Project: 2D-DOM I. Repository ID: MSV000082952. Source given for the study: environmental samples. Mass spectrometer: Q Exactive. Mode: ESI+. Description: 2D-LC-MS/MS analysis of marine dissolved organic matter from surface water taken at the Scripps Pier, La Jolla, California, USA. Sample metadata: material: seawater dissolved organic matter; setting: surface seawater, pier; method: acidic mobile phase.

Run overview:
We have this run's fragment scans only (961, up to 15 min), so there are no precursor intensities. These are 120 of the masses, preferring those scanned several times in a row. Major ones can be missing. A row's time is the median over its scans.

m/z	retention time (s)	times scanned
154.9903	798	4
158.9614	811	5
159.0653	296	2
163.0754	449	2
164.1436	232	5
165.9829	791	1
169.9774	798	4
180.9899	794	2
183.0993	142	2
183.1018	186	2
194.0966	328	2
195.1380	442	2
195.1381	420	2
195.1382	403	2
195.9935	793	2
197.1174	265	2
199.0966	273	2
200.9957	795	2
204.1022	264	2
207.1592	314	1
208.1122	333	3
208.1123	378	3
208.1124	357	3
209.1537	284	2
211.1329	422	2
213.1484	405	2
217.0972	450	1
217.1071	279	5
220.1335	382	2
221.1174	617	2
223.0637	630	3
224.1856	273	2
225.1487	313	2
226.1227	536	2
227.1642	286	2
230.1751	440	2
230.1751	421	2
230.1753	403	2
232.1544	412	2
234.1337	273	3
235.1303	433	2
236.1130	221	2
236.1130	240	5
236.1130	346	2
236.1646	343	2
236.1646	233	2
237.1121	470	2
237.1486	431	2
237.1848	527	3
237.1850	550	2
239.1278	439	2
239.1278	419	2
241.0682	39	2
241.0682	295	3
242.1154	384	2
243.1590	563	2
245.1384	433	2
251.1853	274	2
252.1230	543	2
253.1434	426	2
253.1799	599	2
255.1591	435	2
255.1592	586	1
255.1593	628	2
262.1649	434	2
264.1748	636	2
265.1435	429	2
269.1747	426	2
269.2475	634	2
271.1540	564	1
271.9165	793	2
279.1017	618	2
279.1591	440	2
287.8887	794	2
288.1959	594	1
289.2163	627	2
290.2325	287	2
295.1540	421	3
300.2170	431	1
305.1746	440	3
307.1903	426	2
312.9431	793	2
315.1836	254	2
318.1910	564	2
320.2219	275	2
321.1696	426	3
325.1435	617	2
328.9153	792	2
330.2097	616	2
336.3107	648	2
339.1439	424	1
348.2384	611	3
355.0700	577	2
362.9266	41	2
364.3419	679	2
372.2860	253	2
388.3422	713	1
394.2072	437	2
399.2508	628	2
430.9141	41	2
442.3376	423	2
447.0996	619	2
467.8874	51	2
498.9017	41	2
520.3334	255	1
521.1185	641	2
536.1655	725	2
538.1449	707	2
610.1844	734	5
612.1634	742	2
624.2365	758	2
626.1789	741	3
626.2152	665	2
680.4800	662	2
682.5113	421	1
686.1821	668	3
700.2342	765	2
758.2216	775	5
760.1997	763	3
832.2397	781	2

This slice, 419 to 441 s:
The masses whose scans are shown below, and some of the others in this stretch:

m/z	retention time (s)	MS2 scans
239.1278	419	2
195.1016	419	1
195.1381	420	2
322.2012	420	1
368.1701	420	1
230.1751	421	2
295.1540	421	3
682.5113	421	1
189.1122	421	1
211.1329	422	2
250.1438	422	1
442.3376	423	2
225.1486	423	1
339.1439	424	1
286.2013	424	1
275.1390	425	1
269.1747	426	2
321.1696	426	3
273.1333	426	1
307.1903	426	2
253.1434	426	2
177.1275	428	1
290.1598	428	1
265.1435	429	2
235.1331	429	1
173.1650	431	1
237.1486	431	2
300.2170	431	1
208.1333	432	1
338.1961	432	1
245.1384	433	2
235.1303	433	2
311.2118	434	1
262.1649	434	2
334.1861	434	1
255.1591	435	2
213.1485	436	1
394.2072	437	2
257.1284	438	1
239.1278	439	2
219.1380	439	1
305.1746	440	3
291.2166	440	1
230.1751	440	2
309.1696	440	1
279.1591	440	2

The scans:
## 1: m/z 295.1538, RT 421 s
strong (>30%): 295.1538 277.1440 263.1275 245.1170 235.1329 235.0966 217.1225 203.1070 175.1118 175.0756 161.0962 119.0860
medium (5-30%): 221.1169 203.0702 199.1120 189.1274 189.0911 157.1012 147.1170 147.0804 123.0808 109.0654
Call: Ion formula C16H23O5+; adduct and structure open. Estimated probability 1.00.
Peak formulas, by exact mass: 109.0654: C7H9O+ | 119.0860: C9H11+ | 123.0808: C8H11O+ | 147.0804: C10H11O+ | 147.1170: C11H15+ | 157.1012: C12H13+ | 161.0962: C11H13O+ | 175.0756: C11H11O2+ | 175.1118: C12H15O+ | 189.0911: C12H13O2+ | 189.1274: C13H17O+ | 199.1120: C14H15O+ | 203.1070: C13H15O2+ | 217.1225: C14H17O2+ | 221.1169: C13H17O3+ | 235.0966: C13H15O4+ | 235.1329: C14H19O3+ | 245.1170: C15H17O3+ | 263.1275: C15H19O4+ | 277.1440: C16H21O4+ | 295.1538: C16H23O5+ (precursor)

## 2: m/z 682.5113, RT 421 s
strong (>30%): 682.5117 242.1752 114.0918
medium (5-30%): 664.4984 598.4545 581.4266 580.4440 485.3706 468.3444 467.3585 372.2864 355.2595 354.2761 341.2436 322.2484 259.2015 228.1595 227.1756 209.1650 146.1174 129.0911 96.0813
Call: C36H68N5O7+; most likely C36H67N5O7 as [M+H]+. No structure assigned. Estimated probability 0.95. Class: Fatty Acyls.
Peak formulas, by exact mass: 96.0813: C6H10N+ | 114.0918: C6H12NO+ | 129.0911: C7H13O2+ | 146.1174: C7H16NO2+ | 209.1650: C12H21N2O+ | 227.1756: C12H23N2O2+ | 228.1595: C12H22NO3+ | 242.1752: C13H24NO3+ | 259.2015: C13H27N2O3+ | 322.2484: C18H32N3O2+ | 341.2436: C18H33N2O4+ | 354.2761: C19H36N3O3+ | 355.2595: C19H35N2O4+ | 372.2864: C19H38N3O4+ | 467.3585: C25H47N4O4+ | 468.3444: C25H46N3O5+ | 485.3706: C25H49N4O5+ | 580.4440: C31H58N5O5+ | 581.4266: C31H57N4O6+ | 598.4545: C31H60N5O6+ | 682.5117: C36H68N5O7+ (precursor)

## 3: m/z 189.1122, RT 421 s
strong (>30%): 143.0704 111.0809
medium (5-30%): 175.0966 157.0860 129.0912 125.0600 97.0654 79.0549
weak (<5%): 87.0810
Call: C9H17O4+; most likely C9H16O4 as [M+H]+. No structure assigned. Estimated probability 0.98.
Peak formulas, by exact mass: 79.0549: C6H7+ | 87.0810: C5H11O+ | 97.0654: C6H9O+ | 111.0809: C7H11O+ | 125.0600: C7H9O2+ | 129.0912: C7H13O2+ | 143.0704: C7H11O3+ | 157.0860: C8H13O3+ | 175.0966: C8H15O4+

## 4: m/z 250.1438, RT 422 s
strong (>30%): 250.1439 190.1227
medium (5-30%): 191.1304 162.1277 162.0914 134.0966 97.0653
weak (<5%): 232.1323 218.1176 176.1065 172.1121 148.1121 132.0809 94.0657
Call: Ion formula C14H20NO3+; adduct and structure open. Estimated probability 1.00.
Peak formulas, by exact mass: 94.0657: C6H8N+ | 97.0653: C6H9O+ | 134.0966: C9H12N+ | 148.1121: C10H14N+ | 162.0914: C10H12NO+ | 162.1277: C11H16N+ | 172.1121: C12H14N+ | 176.1065: C11H14NO+ | 190.1227: C12H16NO+ | 191.1304: C12H17NO+• | 218.1176: C13H16NO2+ | 250.1439: C14H20NO3+ (precursor)

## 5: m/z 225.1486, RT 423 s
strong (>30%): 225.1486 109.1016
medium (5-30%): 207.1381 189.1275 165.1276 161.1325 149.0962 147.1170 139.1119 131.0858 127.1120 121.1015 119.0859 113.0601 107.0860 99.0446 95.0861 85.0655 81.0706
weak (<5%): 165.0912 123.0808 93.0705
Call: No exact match. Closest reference: 7-methylidene-10-oxo-4-propan-2-ylundec-5-enoic acid, C=C(C=CC(CCC(=O)O)C(C)C)CCC(C)=O ([M+H]+ 253.1798), shifted by -28.0313 (-C2H4). Formula C13H20O3, [M+H]+. The scaffold is a hypothesis.
Peak formulas, by exact mass: 81.0706: C6H9+ | 85.0655: C5H9O+ | 93.0705: C7H9+ | 95.0861: C7H11+ | 99.0446: C5H7O2+ | 107.0860: C8H11+ | 109.1016: C8H13+ | 113.0601: C6H9O2+ | 119.0859: C9H11+ | 121.1015: C9H13+ | 123.0808: C8H11O+ | 127.1120: C8H15O+ | 131.0858: C10H11+ | 139.1119: C9H15O+ | 147.1170: C11H15+ | 149.0962: C10H13O+ | 161.1325: C12H17+ | 165.0912: C10H13O2+ | 165.1276: C11H17O+ | 189.1275: C13H17O+ | 207.1381: C13H19O2+ | 225.1486: C13H21O3+ (precursor)

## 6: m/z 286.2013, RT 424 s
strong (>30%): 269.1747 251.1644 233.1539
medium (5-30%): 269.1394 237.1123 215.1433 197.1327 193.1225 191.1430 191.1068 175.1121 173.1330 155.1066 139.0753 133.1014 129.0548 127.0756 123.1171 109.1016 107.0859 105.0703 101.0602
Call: Ion formula C15H28NO4+; adduct and structure open. Estimated probability 1.00.
Peak formulas, by exact mass: 101.0602: C5H9O2+ | 105.0703: C8H9+ | 107.0859: C8H11+ | 109.1016: C8H13+ | 123.1171: C9H15+ | 127.0756: C7H11O2+ | 129.0548: C6H9O3+ | 133.1014: C10H13+ | 139.0753: C8H11O2+ | 155.1066: C9H15O2+ | 173.1330: C13H17+ | 175.1121: C12H15O+ | 191.1068: C12H15O2+ | 191.1430: C13H19O+ | 193.1225: C12H17O2+ | 197.1327: C15H17+ | 215.1433: C15H19O+ | 233.1539: C15H21O2+ | 251.1644: C15H23O3+ | 269.1747: C15H25O4+

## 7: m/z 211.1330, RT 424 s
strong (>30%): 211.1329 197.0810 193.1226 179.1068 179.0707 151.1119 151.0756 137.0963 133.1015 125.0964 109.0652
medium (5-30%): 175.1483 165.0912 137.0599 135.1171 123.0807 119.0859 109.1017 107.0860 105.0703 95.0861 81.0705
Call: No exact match. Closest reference: Methyl jasmonate, CCC=CCC1C(=O)CCC1CC(=O)OC ([M+H]+ 225.1485), shifted by -14.0157 (-CH2). So [M+H]+ of C12H18O3. Treat the relationship as a lead only.
Peak formulas, by exact mass: 81.0705: C6H9+ | 95.0861: C7H11+ | 105.0703: C8H9+ | 107.0860: C8H11+ | 109.0652: C7H9O+ | 109.1017: C8H13+ | 119.0859: C9H11+ | 123.0807: C8H11O+ | 133.1015: C10H13+ | 135.1171: C10H15+ | 137.0599: C8H9O2+ | 137.0963: C9H13O+ | 151.0756: C9H11O2+ | 151.1119: C10H15O+ | 165.0912: C10H13O2+ | 179.1068: C11H15O2+ | 193.1226: C12H17O2+ | 211.1329: C12H19O3+ (precursor)

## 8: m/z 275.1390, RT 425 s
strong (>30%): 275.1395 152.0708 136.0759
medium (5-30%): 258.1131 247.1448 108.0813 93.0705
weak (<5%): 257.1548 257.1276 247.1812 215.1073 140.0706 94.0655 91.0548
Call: C15H19N2O3+; most likely C15H18N2O3 as [M+H]+. No structure assigned. Estimated probability 0.97.
Peak formulas, by exact mass: 91.0548: C7H7+ | 93.0705: C7H9+ | 108.0813: C7H10N+ | 136.0759: C8H10NO+ | 140.0706: C7H10NO2+ | 152.0708: C8H10NO2+ | 247.1448: C14H19N2O2+ | 258.1131: C15H16NO3+ | 275.1395: C15H19N2O3+ (precursor)

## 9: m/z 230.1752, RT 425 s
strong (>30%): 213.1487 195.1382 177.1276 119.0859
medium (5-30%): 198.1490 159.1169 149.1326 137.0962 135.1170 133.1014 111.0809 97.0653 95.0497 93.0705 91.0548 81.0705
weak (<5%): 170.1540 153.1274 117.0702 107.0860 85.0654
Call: C12H24NO3+; most likely C12H20O3 as [M+NH4]+. No structure assigned. Estimated probability 0.77.
Peak formulas, by exact mass: 81.0705: C6H9+ | 91.0548: C7H7+ | 93.0705: C7H9+ | 95.0497: C6H7O+ | 97.0653: C6H9O+ | 107.0860: C8H11+ | 111.0809: C7H11O+ | 117.0702: C9H9+ | 119.0859: C9H11+ | 133.1014: C10H13+ | 135.1170: C10H15+ | 137.0962: C9H13O+ | 149.1326: C11H17+ | 153.1274: C10H17O+ | 159.1169: C12H15+ | 170.1540: C10H20NO+ | 177.1276: C12H17O+ | 195.1382: C12H19O2+ | 198.1490: C11H20NO2+ | 213.1487: C12H21O3+

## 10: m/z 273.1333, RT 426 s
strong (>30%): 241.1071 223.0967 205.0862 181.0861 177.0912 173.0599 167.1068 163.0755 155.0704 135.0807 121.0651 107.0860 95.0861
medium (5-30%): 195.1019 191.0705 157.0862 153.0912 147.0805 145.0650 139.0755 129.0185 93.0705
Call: Ion formula C13H21O6+; adduct and structure open. Estimated probability 1.00.
Peak formulas, by exact mass: 93.0705: C7H9+ | 95.0861: C7H11+ | 107.0860: C8H11+ | 121.0651: C8H9O+ | 129.0185: C5H5O4+ | 135.0807: C9H11O+ | 139.0755: C8H11O2+ | 145.0650: C10H9O+ | 147.0805: C10H11O+ | 153.0912: C9H13O2+ | 155.0704: C8H11O3+ | 157.0862: C8H13O3+ | 163.0755: C10H11O2+ | 167.1068: C10H15O2+ | 173.0599: C11H9O2+ | 177.0912: C11H13O2+ | 181.0861: C10H13O3+ | 191.0705: C11H11O3+ | 195.1019: C11H15O3+ | 205.0862: C12H13O3+ | 223.0967: C12H15O4+ | 241.1071: C12H17O5+

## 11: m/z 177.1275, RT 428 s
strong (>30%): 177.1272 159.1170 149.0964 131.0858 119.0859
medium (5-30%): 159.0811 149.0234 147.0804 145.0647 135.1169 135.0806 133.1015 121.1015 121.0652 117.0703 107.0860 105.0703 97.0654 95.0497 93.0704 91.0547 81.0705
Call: Ion formula C12H17O+; adduct and structure open. Estimated probability 1.00.
Peak formulas, by exact mass: 81.0705: C6H9+ | 91.0547: C7H7+ | 93.0704: C7H9+ | 95.0497: C6H7O+ | 97.0654: C6H9O+ | 105.0703: C8H9+ | 107.0860: C8H11+ | 117.0703: C9H9+ | 119.0859: C9H11+ | 121.0652: C8H9O+ | 121.1015: C9H13+ | 131.0858: C10H11+ | 133.1015: C10H13+ | 135.0806: C9H11O+ | 135.1169: C10H15+ | 147.0804: C10H11O+ | 149.0964: C10H13O+ | 159.1170: C12H15+ | 177.1272: C12H17O+ (precursor)

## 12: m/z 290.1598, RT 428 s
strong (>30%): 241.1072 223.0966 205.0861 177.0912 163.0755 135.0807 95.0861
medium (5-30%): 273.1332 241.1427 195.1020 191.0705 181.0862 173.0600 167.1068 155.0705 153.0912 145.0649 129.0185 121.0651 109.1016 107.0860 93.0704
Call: Ion formula C13H24NO6+; adduct and structure open. Estimated probability 1.00.
Peak formulas, by exact mass: 93.0704: C7H9+ | 95.0861: C7H11+ | 107.0860: C8H11+ | 109.1016: C8H13+ | 121.0651: C8H9O+ | 129.0185: C5H5O4+ | 135.0807: C9H11O+ | 145.0649: C10H9O+ | 153.0912: C9H13O2+ | 155.0705: C8H11O3+ | 163.0755: C10H11O2+ | 167.1068: C10H15O2+ | 173.0600: C11H9O2+ | 177.0912: C11H13O2+ | 181.0862: C10H13O3+ | 191.0705: C11H11O3+ | 195.1020: C11H15O3+ | 205.0861: C12H13O3+ | 223.0966: C12H15O4+ | 241.1072: C12H17O5+ | 273.1332: C13H21O6+

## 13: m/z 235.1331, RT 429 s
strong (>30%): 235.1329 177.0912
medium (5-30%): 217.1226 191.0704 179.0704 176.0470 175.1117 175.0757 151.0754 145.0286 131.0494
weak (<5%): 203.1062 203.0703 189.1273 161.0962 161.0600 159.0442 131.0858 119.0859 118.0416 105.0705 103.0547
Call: Ion formula C14H19O3+; adduct and structure open. Estimated probability 1.00.
Peak formulas, by exact mass: 103.0547: C8H7+ | 119.0859: C9H11+ | 131.0494: C9H7O+ | 131.0858: C10H11+ | 151.0754: C9H11O2+ | 161.0600: C10H9O2+ | 161.0962: C11H13O+ | 175.0757: C11H11O2+ | 175.1117: C12H15O+ | 177.0912: C11H13O2+ | 179.0704: C10H11O3+ | 189.1273: C13H17O+ | 191.0704: C11H11O3+ | 203.1062: C13H15O2+ | 217.1226: C14H17O2+ | 235.1329: C14H19O3+ (precursor)

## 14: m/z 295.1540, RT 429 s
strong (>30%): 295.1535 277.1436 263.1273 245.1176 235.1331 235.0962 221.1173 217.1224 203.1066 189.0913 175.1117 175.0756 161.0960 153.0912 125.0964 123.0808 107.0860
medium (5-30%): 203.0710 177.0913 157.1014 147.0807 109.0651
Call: Ion formula C16H23O5+; adduct and structure open. Estimated probability 1.00.
Peak formulas, by exact mass: 107.0860: C8H11+ | 109.0651: C7H9O+ | 123.0808: C8H11O+ | 125.0964: C8H13O+ | 147.0807: C10H11O+ | 153.0912: C9H13O2+ | 157.1014: C12H13+ | 161.0960: C11H13O+ | 175.0756: C11H11O2+ | 175.1117: C12H15O+ | 177.0913: C11H13O2+ | 189.0913: C12H13O2+ | 203.1066: C13H15O2+ | 217.1224: C14H17O2+ | 221.1173: C13H17O3+ | 235.0962: C13H15O4+ | 235.1331: C14H19O3+ | 245.1176: C15H17O3+ | 263.1273: C15H19O4+ | 277.1436: C16H21O4+ | 295.1535: C16H23O5+ (precursor)

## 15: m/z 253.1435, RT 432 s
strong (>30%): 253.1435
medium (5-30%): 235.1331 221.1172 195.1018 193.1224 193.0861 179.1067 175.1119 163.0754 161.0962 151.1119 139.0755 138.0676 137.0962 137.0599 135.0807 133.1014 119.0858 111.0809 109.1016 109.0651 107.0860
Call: Ion formula C14H21O4+; adduct and structure open. Estimated probability 1.00.
Peak formulas, by exact mass: 107.0860: C8H11+ | 109.0651: C7H9O+ | 109.1016: C8H13+ | 111.0809: C7H11O+ | 119.0858: C9H11+ | 133.1014: C10H13+ | 135.0807: C9H11O+ | 137.0599: C8H9O2+ | 137.0962: C9H13O+ | 138.0676: C8H10O2+• | 139.0755: C8H11O2+ | 151.1119: C10H15O+ | 161.0962: C11H13O+ | 163.0754: C10H11O2+ | 175.1119: C12H15O+ | 179.1067: C11H15O2+ | 193.0861: C11H13O3+ | 193.1224: C12H17O2+ | 195.1018: C11H15O3+ | 221.1172: C13H17O3+ | 235.1331: C14H19O3+ | 253.1435: C14H21O4+ (precursor)

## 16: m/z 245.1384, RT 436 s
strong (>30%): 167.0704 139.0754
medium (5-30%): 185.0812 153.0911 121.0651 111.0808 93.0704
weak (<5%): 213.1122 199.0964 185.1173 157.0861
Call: C12H21O5+; most likely C12H20O5 as [M+H]+. No structure assigned. Estimated probability 0.97.
Peak formulas, by exact mass: 93.0704: C7H9+ | 111.0808: C7H11O+ | 121.0651: C8H9O+ | 139.0754: C8H11O2+ | 153.0911: C9H13O2+ | 167.0704: C9H11O3+ | 185.0812: C9H13O4+ | 199.0964: C10H15O4+ | 213.1122: C11H17O4+

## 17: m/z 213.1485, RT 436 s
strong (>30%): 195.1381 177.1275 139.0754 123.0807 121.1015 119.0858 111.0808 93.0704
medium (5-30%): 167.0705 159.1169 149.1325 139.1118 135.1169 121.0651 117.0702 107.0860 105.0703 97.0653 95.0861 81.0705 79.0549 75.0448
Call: Ion formula C12H21O3+; adduct and structure open. Estimated probability 1.00.
Peak formulas, by exact mass: 75.0448: C3H7O2+ | 79.0549: C6H7+ | 81.0705: C6H9+ | 93.0704: C7H9+ | 95.0861: C7H11+ | 97.0653: C6H9O+ | 105.0703: C8H9+ | 107.0860: C8H11+ | 111.0808: C7H11O+ | 117.0702: C9H9+ | 119.0858: C9H11+ | 121.1015: C9H13+ | 123.0807: C8H11O+ | 135.1169: C10H15+ | 139.0754: C8H11O2+ | 139.1118: C9H15O+ | 149.1325: C11H17+ | 159.1169: C12H15+ | 177.1275: C12H17O+ | 195.1381: C12H19O2+

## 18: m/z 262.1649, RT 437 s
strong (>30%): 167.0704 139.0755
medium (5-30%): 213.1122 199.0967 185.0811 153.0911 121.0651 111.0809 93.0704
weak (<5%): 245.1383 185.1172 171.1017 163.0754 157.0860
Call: Comes out with scan 16, and the two masses fit one molecule, C12H20O5, as [M+H]+ there and [M+NH4]+ here. That would make the ion C12H24NO5+.
Peak formulas, by exact mass: 93.0704: C7H9+ | 111.0809: C7H11O+ | 121.0651: C8H9O+ | 139.0755: C8H11O2+ | 153.0911: C9H13O2+ | 157.0860: C8H13O3+ | 163.0754: C10H11O2+ | 167.0704: C9H11O3+ | 171.1017: C9H15O3+ | 185.0811: C9H13O4+ | 185.1172: C10H17O3+ | 199.0967: C10H15O4+ | 213.1122: C11H17O4+

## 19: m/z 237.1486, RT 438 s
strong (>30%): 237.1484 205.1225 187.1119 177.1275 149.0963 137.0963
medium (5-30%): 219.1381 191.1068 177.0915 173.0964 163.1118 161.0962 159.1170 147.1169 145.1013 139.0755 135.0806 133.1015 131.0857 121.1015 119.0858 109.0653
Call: Ion formula C14H21O3+; adduct and structure open. Estimated probability 1.00.
Peak formulas, by exact mass: 109.0653: C7H9O+ | 119.0858: C9H11+ | 121.1015: C9H13+ | 131.0857: C10H11+ | 133.1015: C10H13+ | 135.0806: C9H11O+ | 137.0963: C9H13O+ | 139.0755: C8H11O2+ | 145.1013: C11H13+ | 147.1169: C11H15+ | 149.0963: C10H13O+ | 159.1170: C12H15+ | 161.0962: C11H13O+ | 163.1118: C11H15O+ | 173.0964: C12H13O+ | 177.0915: C11H13O2+ | 177.1275: C12H17O+ | 187.1119: C13H15O+ | 191.1068: C12H15O2+ | 205.1225: C13H17O2+ | 219.1381: C14H19O2+ | 237.1484: C14H21O3+ (precursor)

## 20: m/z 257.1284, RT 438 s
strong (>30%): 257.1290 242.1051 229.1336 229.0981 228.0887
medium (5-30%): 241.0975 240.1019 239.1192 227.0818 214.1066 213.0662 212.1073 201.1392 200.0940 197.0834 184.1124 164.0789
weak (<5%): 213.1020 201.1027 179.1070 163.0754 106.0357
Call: Ion formula C15H17N2O2+; adduct and structure open. Estimated probability 1.00.
Peak formulas, by exact mass: 163.0754: C10H11O2+ | 179.1070: C11H15O2+ | 184.1124: C13H14N+ | 197.0834: C13H11NO+• | 200.0940: C12H12N2O+• | 201.1027: C12H13N2O+ | 201.1392: C13H17N2+ | 212.1073: C14H14NO+ | 213.0662: C12H9N2O2+ | 213.1020: C13H13N2O+ | 227.0818: C13H11N2O2+ | 229.0981: C13H13N2O2+ | 229.1336: C14H17N2O+ | 239.1192: C15H15N2O+ | 240.1019: C15H14NO2+ | 241.0975: C14H13N2O2+ | 242.1051: C14H14N2O2+• | 257.1290: C15H17N2O2+ (precursor)

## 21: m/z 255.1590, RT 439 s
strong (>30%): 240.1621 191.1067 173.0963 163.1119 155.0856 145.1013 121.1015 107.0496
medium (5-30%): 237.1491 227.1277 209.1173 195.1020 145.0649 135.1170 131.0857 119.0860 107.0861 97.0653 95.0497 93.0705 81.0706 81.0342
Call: Ion formula C14H23O4+; adduct and structure open. Estimated probability 1.00.
Peak formulas, by exact mass: 81.0342: C5H5O+ | 81.0706: C6H9+ | 93.0705: C7H9+ | 95.0497: C6H7O+ | 97.0653: C6H9O+ | 107.0496: C7H7O+ | 107.0861: C8H11+ | 119.0860: C9H11+ | 121.1015: C9H13+ | 131.0857: C10H11+ | 135.1170: C10H15+ | 145.1013: C11H13+ | 155.0856: C12H11+ | 163.1119: C11H15O+ | 173.0963: C12H13O+ | 191.1067: C12H15O2+ | 195.1020: C11H15O3+ | 209.1173: C12H17O3+ | 227.1277: C12H19O4+ | 237.1491: C14H21O3+

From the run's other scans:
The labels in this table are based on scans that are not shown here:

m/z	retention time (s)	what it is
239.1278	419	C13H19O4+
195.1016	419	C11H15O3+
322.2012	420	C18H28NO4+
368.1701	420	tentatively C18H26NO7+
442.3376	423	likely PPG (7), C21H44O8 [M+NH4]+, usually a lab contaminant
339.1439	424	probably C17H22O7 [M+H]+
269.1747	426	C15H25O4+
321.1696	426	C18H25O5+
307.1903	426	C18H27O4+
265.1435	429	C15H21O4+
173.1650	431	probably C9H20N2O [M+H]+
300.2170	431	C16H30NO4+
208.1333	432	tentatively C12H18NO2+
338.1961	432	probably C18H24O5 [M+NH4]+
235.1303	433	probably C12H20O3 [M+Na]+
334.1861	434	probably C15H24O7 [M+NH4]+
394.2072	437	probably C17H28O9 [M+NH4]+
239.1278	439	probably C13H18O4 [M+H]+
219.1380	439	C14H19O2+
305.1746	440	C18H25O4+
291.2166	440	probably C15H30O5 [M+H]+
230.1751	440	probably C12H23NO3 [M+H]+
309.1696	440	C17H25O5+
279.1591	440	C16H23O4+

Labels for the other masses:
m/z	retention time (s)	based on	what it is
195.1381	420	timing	probably [M+H-H2O]+ of the molecule that gives 230.1751 (C12H20O3)
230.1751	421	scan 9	probably C12H20O3 [M+NH4]+
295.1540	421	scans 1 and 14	C16H23O5+
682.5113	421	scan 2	probably C36H67N5O7 [M+H]+
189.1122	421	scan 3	probably C9H16O4 [M+H]+
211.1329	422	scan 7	probably C12H18O3 [M+H]+
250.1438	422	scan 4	C14H20NO3+
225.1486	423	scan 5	probably C13H20O3 [M+H]+
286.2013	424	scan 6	C15H28NO4+
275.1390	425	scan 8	probably C15H18N2O3 [M+H]+
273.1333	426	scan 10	C13H21O6+
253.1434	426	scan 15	C14H21O4+
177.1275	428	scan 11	C12H17O+
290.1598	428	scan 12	C13H24NO6+
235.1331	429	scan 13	C14H19O3+
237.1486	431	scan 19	C14H21O3+
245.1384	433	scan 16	probably C12H20O5 [M+H]+
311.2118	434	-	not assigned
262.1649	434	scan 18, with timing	probably [M+NH4]+ of the molecule that gives 245.1384 (C12H20O5)
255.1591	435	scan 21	C14H23O4+
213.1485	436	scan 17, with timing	probably [M+H]+ of the molecule that gives 235.1303 (C12H20O3)
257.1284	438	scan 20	C15H17N2O2+

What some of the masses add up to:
- At 421 s, 2 masses probably come from one molecule, C12H20O3: 230.1751 [M+NH4]+ and 195.1381 [M+H-H2O]+.
- At 433 s, 2 masses probably come from one molecule, C12H20O5: 245.1384 [M+H]+ and 262.1649 [M+NH4]+.
- At 433 s, 2 masses probably come from one molecule, C12H20O3: 235.1303 [M+Na]+ and 213.1485 [M+H]+.